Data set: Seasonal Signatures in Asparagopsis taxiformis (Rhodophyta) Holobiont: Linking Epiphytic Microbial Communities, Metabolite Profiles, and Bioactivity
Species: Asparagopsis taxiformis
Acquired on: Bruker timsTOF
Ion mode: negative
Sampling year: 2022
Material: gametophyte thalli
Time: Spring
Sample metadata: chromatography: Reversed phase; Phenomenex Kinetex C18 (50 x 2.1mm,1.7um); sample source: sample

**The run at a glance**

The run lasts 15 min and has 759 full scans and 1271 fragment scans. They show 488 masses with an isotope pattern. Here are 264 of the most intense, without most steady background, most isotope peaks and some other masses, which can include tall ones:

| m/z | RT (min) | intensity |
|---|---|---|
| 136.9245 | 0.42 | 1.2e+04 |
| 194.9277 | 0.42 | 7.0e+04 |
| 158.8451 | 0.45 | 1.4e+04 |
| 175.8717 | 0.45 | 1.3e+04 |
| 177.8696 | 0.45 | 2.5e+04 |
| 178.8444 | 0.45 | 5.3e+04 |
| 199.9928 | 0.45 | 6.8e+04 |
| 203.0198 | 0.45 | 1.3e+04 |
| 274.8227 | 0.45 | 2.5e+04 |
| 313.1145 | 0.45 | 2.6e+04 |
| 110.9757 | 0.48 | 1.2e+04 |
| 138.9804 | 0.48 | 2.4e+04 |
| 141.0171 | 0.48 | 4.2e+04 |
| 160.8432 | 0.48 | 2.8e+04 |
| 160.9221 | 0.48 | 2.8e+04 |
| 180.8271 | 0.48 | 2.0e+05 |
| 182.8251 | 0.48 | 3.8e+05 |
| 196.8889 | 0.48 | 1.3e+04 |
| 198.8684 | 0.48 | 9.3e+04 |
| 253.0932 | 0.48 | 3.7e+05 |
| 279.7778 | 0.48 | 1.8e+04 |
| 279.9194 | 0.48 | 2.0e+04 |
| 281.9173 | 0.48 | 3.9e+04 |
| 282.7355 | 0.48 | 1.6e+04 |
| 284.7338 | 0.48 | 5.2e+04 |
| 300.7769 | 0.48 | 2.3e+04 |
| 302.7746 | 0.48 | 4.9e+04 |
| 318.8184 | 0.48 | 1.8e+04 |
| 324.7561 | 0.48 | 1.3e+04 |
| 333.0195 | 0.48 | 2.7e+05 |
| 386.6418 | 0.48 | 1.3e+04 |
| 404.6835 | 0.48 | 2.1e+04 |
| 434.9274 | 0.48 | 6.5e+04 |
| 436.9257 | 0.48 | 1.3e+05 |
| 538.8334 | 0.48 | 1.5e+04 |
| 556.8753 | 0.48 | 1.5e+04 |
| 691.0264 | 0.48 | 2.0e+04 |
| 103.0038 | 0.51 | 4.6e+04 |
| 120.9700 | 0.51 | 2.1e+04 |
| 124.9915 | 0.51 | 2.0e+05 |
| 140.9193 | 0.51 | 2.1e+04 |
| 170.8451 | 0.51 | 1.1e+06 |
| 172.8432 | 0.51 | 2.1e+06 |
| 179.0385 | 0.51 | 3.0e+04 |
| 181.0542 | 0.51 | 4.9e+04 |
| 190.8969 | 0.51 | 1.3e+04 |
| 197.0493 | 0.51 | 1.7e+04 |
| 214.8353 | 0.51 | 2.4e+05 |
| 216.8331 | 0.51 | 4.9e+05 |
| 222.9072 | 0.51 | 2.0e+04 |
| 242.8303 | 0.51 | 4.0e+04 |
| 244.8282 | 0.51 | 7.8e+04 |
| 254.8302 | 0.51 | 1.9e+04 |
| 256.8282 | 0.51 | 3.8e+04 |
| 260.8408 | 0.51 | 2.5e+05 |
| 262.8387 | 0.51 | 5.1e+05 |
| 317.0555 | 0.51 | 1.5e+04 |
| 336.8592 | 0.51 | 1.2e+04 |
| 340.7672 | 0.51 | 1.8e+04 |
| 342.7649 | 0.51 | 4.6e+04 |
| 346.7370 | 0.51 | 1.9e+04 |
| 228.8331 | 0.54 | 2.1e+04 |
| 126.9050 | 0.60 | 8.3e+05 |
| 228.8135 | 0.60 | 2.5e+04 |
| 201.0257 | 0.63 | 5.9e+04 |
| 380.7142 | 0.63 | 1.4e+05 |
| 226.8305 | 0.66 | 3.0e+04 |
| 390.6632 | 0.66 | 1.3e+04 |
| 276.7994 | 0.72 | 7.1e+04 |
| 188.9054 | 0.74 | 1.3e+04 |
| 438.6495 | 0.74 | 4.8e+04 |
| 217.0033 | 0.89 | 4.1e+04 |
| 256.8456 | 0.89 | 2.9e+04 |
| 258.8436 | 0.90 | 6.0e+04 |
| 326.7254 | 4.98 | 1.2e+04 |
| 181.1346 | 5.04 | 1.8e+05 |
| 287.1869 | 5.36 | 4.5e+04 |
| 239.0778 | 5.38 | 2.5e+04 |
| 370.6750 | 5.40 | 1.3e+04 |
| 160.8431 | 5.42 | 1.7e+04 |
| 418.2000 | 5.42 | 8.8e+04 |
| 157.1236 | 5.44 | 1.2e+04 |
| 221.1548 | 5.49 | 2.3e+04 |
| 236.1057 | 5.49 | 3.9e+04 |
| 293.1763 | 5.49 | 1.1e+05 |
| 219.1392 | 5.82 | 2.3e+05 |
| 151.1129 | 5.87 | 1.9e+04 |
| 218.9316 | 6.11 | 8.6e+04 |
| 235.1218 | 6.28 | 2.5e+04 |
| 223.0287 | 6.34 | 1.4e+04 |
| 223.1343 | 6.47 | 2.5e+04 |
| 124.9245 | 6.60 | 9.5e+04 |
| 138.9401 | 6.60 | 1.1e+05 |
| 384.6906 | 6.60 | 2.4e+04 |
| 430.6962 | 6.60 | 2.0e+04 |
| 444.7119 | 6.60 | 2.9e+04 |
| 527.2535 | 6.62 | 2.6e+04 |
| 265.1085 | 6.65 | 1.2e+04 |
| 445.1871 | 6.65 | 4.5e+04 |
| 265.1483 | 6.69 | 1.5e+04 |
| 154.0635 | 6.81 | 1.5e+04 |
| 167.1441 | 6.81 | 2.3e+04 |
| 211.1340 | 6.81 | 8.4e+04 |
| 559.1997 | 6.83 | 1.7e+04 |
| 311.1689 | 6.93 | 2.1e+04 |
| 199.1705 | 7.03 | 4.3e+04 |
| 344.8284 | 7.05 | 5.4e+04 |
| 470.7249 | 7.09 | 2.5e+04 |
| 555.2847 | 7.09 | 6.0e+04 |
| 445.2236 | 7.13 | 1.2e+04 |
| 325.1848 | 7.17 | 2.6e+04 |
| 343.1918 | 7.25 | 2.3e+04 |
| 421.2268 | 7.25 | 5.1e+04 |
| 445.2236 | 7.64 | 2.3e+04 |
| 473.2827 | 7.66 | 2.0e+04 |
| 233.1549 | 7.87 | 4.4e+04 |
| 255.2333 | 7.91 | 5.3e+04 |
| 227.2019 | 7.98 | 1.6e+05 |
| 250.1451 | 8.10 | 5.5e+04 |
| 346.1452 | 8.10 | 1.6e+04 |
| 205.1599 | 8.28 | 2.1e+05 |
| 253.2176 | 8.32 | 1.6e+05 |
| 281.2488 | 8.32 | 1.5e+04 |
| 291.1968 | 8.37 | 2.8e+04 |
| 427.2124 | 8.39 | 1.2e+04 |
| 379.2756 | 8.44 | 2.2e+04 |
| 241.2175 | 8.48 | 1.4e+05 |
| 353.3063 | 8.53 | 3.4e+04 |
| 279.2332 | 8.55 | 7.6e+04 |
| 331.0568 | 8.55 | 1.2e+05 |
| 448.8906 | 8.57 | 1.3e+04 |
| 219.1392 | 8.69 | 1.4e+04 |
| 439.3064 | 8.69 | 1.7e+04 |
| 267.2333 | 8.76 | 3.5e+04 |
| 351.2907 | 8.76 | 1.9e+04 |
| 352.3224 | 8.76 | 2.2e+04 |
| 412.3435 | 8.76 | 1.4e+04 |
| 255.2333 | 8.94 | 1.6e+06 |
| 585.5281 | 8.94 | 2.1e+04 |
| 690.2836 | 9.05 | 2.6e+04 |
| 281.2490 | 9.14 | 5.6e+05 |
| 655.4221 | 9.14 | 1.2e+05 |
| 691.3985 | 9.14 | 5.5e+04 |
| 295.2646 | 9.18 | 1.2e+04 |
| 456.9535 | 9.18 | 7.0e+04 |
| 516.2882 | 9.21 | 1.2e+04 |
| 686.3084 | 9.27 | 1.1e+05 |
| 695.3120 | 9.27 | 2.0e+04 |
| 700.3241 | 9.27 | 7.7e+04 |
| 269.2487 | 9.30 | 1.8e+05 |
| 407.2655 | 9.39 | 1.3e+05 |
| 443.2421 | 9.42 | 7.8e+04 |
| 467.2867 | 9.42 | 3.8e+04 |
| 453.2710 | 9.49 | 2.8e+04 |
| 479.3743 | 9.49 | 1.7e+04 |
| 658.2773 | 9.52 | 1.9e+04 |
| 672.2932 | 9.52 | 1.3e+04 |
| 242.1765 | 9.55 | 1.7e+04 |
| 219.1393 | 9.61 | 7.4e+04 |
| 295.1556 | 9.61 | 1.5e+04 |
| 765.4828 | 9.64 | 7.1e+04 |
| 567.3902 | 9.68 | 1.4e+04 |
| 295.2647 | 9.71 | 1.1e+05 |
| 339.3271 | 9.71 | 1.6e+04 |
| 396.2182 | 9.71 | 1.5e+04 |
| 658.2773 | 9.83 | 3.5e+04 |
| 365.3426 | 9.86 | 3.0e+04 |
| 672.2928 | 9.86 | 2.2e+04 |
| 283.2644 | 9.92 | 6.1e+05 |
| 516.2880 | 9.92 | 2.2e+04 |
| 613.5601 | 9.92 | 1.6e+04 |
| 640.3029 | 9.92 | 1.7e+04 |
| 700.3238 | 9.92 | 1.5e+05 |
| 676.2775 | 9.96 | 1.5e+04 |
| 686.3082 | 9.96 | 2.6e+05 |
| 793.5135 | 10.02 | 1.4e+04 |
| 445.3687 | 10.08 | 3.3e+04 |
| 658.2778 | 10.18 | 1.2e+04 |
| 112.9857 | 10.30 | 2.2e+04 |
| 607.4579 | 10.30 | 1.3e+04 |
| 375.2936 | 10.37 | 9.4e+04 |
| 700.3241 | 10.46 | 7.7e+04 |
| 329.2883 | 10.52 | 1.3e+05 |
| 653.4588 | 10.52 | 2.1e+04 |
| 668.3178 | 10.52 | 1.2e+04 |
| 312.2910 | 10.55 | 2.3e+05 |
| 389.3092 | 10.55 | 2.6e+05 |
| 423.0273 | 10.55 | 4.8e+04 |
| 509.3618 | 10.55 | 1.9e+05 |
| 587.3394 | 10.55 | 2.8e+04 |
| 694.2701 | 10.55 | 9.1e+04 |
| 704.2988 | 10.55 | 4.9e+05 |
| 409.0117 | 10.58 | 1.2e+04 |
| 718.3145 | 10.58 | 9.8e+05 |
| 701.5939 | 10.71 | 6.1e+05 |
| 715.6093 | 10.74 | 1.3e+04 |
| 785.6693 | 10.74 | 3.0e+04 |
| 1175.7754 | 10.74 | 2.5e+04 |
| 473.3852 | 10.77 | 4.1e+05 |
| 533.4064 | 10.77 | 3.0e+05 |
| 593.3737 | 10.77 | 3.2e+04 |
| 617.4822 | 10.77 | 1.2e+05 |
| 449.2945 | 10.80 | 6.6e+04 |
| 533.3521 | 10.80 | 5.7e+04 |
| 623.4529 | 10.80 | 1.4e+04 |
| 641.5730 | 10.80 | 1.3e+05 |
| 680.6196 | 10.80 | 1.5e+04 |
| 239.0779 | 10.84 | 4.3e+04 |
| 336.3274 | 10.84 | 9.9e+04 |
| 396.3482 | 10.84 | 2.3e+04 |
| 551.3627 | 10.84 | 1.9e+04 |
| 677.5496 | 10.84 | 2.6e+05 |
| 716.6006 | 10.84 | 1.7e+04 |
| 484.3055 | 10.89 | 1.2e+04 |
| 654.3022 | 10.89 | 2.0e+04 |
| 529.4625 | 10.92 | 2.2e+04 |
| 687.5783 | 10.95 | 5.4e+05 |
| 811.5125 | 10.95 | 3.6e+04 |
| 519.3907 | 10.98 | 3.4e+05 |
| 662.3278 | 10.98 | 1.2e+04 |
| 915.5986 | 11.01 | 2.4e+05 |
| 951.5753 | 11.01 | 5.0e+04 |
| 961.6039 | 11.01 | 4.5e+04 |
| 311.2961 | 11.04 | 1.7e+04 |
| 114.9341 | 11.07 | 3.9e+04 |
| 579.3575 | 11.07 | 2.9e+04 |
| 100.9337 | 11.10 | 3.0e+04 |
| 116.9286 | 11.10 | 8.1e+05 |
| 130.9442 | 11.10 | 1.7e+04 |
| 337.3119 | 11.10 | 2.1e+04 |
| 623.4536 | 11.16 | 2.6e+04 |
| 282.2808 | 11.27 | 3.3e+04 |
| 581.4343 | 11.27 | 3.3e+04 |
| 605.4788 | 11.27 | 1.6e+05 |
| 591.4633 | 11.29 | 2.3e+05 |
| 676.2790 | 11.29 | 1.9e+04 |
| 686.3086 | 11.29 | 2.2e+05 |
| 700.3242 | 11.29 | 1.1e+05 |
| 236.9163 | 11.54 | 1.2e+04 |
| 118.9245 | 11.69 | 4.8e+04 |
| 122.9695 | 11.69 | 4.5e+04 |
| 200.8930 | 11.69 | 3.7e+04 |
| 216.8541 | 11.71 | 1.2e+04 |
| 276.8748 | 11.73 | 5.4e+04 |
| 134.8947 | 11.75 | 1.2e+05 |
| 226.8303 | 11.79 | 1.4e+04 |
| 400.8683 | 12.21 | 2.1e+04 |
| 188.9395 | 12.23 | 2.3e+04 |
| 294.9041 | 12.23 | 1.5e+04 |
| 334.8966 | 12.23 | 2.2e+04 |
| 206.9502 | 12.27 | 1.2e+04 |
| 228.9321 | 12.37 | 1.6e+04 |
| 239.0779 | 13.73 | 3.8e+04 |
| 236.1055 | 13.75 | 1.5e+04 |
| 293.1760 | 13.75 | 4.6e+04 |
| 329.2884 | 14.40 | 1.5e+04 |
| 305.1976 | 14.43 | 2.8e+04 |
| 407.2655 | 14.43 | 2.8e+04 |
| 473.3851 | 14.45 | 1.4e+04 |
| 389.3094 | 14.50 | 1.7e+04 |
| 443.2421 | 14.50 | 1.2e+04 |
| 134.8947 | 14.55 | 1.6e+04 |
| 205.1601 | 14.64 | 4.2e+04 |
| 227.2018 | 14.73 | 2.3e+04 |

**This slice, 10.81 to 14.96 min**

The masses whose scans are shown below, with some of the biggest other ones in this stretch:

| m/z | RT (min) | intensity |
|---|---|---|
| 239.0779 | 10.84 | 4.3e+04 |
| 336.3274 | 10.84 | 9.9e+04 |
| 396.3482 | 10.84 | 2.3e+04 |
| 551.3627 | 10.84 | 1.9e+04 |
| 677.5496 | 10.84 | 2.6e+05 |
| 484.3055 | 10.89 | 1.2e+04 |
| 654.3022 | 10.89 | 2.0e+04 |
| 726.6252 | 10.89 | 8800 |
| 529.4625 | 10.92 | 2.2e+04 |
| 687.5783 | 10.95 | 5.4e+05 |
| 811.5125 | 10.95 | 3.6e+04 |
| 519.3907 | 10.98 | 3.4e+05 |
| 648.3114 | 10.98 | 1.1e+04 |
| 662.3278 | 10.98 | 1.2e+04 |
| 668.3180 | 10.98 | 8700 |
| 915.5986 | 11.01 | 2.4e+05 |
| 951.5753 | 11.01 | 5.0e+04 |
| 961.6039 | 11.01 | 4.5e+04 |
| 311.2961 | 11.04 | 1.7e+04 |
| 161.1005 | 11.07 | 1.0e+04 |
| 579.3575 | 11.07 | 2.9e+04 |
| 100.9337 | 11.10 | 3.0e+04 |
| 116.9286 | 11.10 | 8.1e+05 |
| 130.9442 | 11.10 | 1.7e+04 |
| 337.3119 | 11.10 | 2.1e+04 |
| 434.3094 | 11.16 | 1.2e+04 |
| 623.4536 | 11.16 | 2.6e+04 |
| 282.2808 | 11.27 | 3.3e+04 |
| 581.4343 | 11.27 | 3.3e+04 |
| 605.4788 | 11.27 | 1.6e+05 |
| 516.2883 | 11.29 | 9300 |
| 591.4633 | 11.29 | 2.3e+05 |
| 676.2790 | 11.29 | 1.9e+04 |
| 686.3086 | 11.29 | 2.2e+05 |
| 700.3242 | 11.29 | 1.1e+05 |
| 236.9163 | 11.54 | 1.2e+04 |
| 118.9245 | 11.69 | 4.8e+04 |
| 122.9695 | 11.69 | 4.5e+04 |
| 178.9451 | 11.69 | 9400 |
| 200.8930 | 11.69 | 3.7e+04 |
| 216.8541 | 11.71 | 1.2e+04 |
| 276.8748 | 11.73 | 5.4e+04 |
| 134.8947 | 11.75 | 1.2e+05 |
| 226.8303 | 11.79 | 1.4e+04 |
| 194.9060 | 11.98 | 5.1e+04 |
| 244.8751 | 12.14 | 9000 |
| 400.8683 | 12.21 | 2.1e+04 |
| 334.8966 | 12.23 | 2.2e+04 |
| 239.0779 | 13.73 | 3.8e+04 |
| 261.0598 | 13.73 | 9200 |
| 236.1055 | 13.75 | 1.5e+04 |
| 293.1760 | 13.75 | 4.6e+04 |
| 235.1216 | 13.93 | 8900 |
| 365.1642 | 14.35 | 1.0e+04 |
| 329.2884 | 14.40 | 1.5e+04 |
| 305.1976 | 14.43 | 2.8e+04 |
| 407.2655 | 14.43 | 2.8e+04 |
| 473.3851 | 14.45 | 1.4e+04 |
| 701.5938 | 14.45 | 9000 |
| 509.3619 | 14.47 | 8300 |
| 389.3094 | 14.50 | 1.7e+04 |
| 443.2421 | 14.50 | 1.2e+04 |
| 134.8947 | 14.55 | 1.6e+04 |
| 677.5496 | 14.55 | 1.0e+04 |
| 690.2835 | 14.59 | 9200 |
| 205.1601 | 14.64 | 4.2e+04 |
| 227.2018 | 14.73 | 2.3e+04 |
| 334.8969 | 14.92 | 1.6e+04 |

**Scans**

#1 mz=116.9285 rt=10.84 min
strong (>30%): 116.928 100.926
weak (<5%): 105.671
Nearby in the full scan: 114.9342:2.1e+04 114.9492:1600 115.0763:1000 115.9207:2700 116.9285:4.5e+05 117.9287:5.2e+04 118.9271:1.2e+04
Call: Likely inorganic or metal-containing ion. A better scan would help confirm this. Confidence 0.77.

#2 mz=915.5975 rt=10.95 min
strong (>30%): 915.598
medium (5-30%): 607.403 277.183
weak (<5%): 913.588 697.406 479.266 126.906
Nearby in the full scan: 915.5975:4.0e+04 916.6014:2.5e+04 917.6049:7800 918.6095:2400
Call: Tentative composition C56H83O10-. A better scan would help confirm this.

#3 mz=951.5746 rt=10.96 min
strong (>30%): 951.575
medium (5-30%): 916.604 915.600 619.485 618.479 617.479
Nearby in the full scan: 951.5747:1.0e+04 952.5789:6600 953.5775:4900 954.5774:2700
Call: Appears at about the same time as scan 2, and the two masses fit one molecule, C56H84O10, as [M-H]- there and [M+Cl]- here. That would make the ion C56H84ClO10-.
Peak formulas, by exact mass:
m/z 951.575 C56H84ClO10- precursor
m/z 916.604 C56H84O10-•
m/z 915.600 C56H83O10- loss of HCl
m/z 619.485 C39H68ClO3-
m/z 617.479 C38H65O6-

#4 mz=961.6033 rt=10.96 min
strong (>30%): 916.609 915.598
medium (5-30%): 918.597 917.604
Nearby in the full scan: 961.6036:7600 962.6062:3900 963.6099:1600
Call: Comes out with scan 3, and together they fit one molecule, C56H84O10, as [M+Cl]- there and [M+HCOO]- here. Going by this scan only: Tentative composition C50H90O15P-. Confidence 0.59.
Peak formulas, by exact mass:
m/z 916.609 C49H89O13P-•
m/z 915.598 C49H88O13P- loss of CH2O2

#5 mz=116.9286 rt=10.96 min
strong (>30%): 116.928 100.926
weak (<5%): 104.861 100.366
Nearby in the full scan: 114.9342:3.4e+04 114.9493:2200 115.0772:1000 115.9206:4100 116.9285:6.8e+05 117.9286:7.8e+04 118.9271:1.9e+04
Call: Likely inorganic or metal-containing ion. A better scan would help confirm this. Confidence 0.78.

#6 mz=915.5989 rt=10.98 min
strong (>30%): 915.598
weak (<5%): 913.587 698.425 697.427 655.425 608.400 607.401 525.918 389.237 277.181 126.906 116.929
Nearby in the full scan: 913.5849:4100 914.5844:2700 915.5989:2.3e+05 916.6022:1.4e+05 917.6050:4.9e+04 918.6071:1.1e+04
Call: Appears at about the same time as scan 3, and the two masses fit one molecule, C56H84O10, as [M+Cl]- there and [M-H]- here. So this ion is probably C56H83O10-.

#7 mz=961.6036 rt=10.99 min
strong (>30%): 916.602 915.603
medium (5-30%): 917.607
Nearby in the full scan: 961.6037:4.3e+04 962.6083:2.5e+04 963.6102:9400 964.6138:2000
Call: Elutes with scan 3, and the two masses fit one molecule, C56H84O10, as [M+Cl]- there and [M+HCOO]- here. Going by this scan only: Tentative composition C50H90O15P-.

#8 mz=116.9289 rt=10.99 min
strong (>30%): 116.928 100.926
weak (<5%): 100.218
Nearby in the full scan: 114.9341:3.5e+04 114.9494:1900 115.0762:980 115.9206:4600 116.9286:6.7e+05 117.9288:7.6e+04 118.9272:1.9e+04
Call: Likely inorganic or metal-containing ion. A better scan would help confirm this. Confidence 0.78.

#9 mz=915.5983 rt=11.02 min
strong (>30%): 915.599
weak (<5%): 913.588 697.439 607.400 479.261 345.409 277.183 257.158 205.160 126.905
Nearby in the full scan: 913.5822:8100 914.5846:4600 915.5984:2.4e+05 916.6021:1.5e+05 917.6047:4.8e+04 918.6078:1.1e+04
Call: Appears at about the same time as scan 3, and the two masses fit one molecule, C56H84O10, as [M+Cl]- there and [M-H]- here. The ion is then C56H83O10-.

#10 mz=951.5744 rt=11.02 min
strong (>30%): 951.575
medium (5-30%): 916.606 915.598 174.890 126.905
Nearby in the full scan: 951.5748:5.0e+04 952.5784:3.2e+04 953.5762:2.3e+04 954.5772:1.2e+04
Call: Comes out with scan 2, and together they fit one molecule, C56H84O10, as [M-H]- there and [M+Cl]- here. So this ion is probably C56H84ClO10-.
Peak formulas, by exact mass:
m/z 951.575 C56H84ClO10- precursor
m/z 916.606 C56H84O10-•
m/z 915.598 C56H83O10- loss of HCl

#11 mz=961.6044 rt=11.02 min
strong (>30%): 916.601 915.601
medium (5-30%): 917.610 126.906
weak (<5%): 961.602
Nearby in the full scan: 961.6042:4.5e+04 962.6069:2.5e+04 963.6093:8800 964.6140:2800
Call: Elutes with scan 3, and the two masses fit one molecule, C56H84O10, as [M+Cl]- there and [M+HCOO]- here. Going by this scan only: Tentative composition C50H90O15P-. Confidence 0.59.
Peak formulas, by exact mass:
m/z 961.602 C50H90O15P- precursor
m/z 917.610 C49H90O13P- loss of CO2
m/z 915.601 C49H88O13P- loss of CH2O2

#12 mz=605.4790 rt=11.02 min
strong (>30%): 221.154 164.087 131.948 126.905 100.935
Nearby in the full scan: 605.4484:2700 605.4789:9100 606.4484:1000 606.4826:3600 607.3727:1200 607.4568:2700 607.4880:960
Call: Tentative composition C37H65O6-. Some main peaks are unassigned, so the spectrum may be mixed.

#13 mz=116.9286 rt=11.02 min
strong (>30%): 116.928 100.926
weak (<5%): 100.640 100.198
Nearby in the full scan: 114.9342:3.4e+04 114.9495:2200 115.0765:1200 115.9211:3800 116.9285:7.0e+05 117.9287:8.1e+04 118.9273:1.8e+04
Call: Likely inorganic or metal-containing ion. A better scan would help confirm this. Confidence 0.77.

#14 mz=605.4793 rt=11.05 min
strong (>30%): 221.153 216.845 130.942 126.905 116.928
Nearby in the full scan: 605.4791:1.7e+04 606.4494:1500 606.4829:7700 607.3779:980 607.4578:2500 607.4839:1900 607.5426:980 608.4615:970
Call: Tentative composition C37H65O6-. Some main peaks are unassigned, so the spectrum may be mixed.

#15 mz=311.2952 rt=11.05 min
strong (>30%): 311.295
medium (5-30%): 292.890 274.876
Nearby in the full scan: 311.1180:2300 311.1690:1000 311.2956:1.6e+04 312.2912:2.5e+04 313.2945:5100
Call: Tentative composition C20H39O2-.

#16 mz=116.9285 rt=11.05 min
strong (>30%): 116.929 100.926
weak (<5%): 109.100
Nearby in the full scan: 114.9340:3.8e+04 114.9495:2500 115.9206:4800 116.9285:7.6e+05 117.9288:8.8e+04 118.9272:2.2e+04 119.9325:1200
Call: Likely inorganic or metal-containing ion. A better scan would help confirm this. Confidence 0.76.

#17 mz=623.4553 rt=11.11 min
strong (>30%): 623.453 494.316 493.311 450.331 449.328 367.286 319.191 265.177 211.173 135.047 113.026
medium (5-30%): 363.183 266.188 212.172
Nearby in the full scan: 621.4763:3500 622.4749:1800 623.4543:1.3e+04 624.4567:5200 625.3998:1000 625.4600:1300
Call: Tentative composition C36H63O8-. A better scan would help confirm this.

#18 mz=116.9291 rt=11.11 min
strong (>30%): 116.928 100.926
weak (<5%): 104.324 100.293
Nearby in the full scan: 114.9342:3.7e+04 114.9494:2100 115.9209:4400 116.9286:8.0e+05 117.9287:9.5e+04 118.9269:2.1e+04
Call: Likely inorganic or metal-containing ion. A better scan would help confirm this. Confidence 0.78.

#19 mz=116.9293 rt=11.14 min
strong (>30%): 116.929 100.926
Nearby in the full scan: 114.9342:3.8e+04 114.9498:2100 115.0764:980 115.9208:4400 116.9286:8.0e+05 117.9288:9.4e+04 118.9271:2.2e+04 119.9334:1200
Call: Likely inorganic or metal-containing ion. A better scan would help confirm this. Confidence 0.75.

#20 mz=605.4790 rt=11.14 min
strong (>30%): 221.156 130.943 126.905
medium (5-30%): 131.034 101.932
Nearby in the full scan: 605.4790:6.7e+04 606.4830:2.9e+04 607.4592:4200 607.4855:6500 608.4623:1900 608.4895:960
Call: Tentative composition C37H65O6-. Some main peaks are unassigned, so the spectrum may be mixed.

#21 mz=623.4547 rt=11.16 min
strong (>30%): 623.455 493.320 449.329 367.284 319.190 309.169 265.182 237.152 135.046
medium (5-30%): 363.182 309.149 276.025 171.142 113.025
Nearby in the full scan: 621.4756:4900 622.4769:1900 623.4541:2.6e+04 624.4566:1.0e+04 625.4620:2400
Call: Tentative composition C36H63O8-. A better scan would help confirm this.

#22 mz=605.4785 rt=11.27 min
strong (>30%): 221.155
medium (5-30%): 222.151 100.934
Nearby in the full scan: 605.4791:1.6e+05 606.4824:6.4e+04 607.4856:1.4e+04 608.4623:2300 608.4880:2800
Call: Tentative composition C37H65O6-. Confidence 0.51.
Peak formulas, by exact mass:
m/z 221.155 C14H21O2-
Possible structures for C37H66O6 [M-H]- (probability):
Membranacin, CCCCCCCCCCC(O)C1CCC(C2CCC(C(O)CCCCCCCCCCCCC3=CC(C)OC3=O)O2)O1 (0.10)
not listed (0.90)

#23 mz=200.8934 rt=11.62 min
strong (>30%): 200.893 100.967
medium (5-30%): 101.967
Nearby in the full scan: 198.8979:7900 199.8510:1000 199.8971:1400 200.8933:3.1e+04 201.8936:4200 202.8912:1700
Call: Likely inorganic or metal-containing ion. Confidence 0.80.

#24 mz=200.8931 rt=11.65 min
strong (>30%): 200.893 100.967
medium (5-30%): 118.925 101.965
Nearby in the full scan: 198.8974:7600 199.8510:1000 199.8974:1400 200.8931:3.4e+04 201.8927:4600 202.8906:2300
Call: Likely inorganic or metal-containing ion. A better scan would help confirm this. Confidence 0.78.

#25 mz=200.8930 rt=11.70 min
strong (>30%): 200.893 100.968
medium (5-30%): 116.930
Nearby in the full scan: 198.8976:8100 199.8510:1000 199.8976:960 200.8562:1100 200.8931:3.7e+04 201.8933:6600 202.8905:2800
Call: Likely inorganic or metal-containing ion. A better scan would help confirm this. Confidence 0.78.

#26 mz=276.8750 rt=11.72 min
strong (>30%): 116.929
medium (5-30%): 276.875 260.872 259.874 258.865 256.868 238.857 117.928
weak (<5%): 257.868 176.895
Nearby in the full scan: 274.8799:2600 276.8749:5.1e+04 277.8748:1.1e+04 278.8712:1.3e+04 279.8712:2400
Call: Likely inorganic or metal-containing ion. Confidence 0.80.

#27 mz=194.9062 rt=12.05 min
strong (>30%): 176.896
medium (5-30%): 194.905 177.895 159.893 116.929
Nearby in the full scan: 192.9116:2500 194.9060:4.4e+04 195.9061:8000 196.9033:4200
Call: Likely inorganic or metal-containing ion. Confidence 0.80.

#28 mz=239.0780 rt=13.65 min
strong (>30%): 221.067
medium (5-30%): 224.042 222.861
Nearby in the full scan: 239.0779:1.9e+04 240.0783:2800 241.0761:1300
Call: Tentative composition C8H15O8-. Confidence 0.59.
Peak formulas, by exact mass:
m/z 221.067 C8H13O7- loss of H2O

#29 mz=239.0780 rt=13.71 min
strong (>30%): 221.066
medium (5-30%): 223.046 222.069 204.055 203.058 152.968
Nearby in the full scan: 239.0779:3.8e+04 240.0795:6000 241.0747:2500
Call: Composition C8H15O8-; not identified further. A better scan would help confirm this.

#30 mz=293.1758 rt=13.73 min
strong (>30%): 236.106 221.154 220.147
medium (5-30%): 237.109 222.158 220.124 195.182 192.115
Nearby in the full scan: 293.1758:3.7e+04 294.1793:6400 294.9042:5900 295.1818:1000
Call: Composition C17H25O4-; not identified further. Confidence 1.00.
Peak formulas, by exact mass:
m/z 236.106 C13H16O4-•
m/z 221.154 C14H21O2- loss of C3H4O2
m/z 220.147 C14H20O2-•
m/z 192.115 C12H16O2-•

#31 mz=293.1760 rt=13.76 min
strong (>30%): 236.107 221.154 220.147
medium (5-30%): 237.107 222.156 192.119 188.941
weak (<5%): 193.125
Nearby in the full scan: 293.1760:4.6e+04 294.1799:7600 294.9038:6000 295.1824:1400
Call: Tentatively CC(C)(C)C1=CC(O)(CCC(=O)O)C=C(C(C)(C)C)C1=O or a related isomer (C17H26O4, [M-H]-). Confidence 0.51.
Peak formulas, by exact mass:
m/z 221.154 C14H21O2- loss of C3H4O2
m/z 220.147 C14H20O2-•
Possible structures for C17H26O4 [M-H]- (probability):
CC(C)(C)C1=CC(O)(CCC(=O)O)C=C(C(C)(C)C)C1=O (0.33)
2-(3,5-ditert-butyl-4-hydroxyphenoxy)propanoic acid, CC(Oc1cc(C(C)(C)C)c(O)c(C(C)(C)C)c1)C(=O)O (0.10)
not listed (0.57)

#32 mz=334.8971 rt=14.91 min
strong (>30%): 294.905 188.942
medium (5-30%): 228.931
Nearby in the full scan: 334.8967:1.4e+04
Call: Likely inorganic or metal-containing ion. Confidence 0.80.

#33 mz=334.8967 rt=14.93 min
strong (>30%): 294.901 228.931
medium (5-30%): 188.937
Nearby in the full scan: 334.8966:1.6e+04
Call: Likely inorganic or metal-containing ion. Confidence 0.80.

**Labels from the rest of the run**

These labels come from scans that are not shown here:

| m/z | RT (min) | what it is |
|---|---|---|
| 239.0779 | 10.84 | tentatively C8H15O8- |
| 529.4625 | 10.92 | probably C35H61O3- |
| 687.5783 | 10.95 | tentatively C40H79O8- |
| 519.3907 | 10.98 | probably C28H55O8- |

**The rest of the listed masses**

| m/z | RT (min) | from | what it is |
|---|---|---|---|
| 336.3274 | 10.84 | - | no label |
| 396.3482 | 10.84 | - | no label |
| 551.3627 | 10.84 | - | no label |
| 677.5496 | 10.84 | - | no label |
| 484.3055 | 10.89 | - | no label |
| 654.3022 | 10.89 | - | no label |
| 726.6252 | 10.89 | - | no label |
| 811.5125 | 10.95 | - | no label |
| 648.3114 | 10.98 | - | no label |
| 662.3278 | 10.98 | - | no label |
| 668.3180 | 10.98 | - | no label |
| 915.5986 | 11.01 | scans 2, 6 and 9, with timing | probably [M-H]- of the molecule that gives 951.5753 (C56H84O10) |
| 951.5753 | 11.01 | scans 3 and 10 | probably C56H84O10 [M+Cl]- |
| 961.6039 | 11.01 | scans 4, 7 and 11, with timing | tentatively C50H90O15P-, though it may just be [M+HCOO]- of the molecule that gives 951.5753 (C56H84O10) |
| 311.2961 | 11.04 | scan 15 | tentatively C20H39O2- |
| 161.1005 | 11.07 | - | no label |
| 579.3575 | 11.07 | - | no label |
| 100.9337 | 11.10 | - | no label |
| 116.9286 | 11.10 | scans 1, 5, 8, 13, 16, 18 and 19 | probably an inorganic or metal-containing ion |
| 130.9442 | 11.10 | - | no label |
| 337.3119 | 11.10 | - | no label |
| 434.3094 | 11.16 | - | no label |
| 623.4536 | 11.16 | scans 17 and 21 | tentatively C36H63O8- |
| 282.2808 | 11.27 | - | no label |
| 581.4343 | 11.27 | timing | probably [M+Cl]- of the molecule that gives 605.4788 (tentatively C35H62O4) |
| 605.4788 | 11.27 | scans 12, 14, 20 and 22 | tentatively C37H65O6- (the spectrum may be mixed), which with 591.4633 and 581.4343 fits [M+CH3COO]- of C35H62O4 |
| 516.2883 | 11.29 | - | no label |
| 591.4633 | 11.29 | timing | probably [M+HCOO]- of the molecule that gives 605.4788 (tentatively C35H62O4) |
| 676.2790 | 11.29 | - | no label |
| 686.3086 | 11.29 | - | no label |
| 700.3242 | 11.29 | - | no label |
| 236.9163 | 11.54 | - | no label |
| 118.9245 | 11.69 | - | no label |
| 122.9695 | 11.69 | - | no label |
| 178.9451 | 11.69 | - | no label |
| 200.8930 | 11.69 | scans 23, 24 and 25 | probably an inorganic or metal-containing ion |
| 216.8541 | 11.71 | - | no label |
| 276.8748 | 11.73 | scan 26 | probably an inorganic or metal-containing ion |
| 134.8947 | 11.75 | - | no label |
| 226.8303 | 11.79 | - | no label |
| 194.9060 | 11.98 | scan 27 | probably an inorganic or metal-containing ion |
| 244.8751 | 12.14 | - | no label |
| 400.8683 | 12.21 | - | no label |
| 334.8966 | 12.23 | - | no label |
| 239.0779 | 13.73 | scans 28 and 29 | tentatively C8H15O8- |
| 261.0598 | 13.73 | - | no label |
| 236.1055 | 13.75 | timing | probably an in-source fragment of the molecule that gives 293.1760 (tentatively CC(C)(C)C1=CC(O)(CCC(=O)O)C=C(C(C)(C)C)C1=O or an isomer), usually a lab contaminant |
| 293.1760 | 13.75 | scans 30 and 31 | tentatively CC(C)(C)C1=CC(O)(CCC(=O)O)C=C(C(C)(C)C)C1=O or an isomer, C17H26O4 [M-H]-, usually a lab contaminant |
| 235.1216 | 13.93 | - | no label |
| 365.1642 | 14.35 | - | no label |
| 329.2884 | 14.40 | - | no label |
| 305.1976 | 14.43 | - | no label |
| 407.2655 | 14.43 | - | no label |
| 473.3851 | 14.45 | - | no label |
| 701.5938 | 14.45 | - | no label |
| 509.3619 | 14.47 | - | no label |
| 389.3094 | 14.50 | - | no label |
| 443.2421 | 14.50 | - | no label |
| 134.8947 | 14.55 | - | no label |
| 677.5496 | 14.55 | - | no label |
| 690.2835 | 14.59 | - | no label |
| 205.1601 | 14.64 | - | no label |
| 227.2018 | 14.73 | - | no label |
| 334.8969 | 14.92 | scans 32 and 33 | probably an inorganic or metal-containing ion |

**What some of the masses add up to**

- At 11.01 min, 2 masses probably come from one molecule, C56H84O10: 951.5753 [M+Cl]- and 915.5986 [M-H]-.
- At 11.27 min, 3 masses probably come from one molecule, C35H62O4: 605.4788 [M+CH3COO]-, 591.4633 [M+HCOO]- and 581.4343 [M+Cl]-.
- At 13.75 min, 2 masses probably come from one molecule, tentatively CC(C)(C)C1=CC(O)(CCC(=O)O)C=C(C(C)(C)C)C1=O or an isomer (C17H26O4), usually a lab contaminant: 293.1760 [M-H]- and 236.1055 fragment.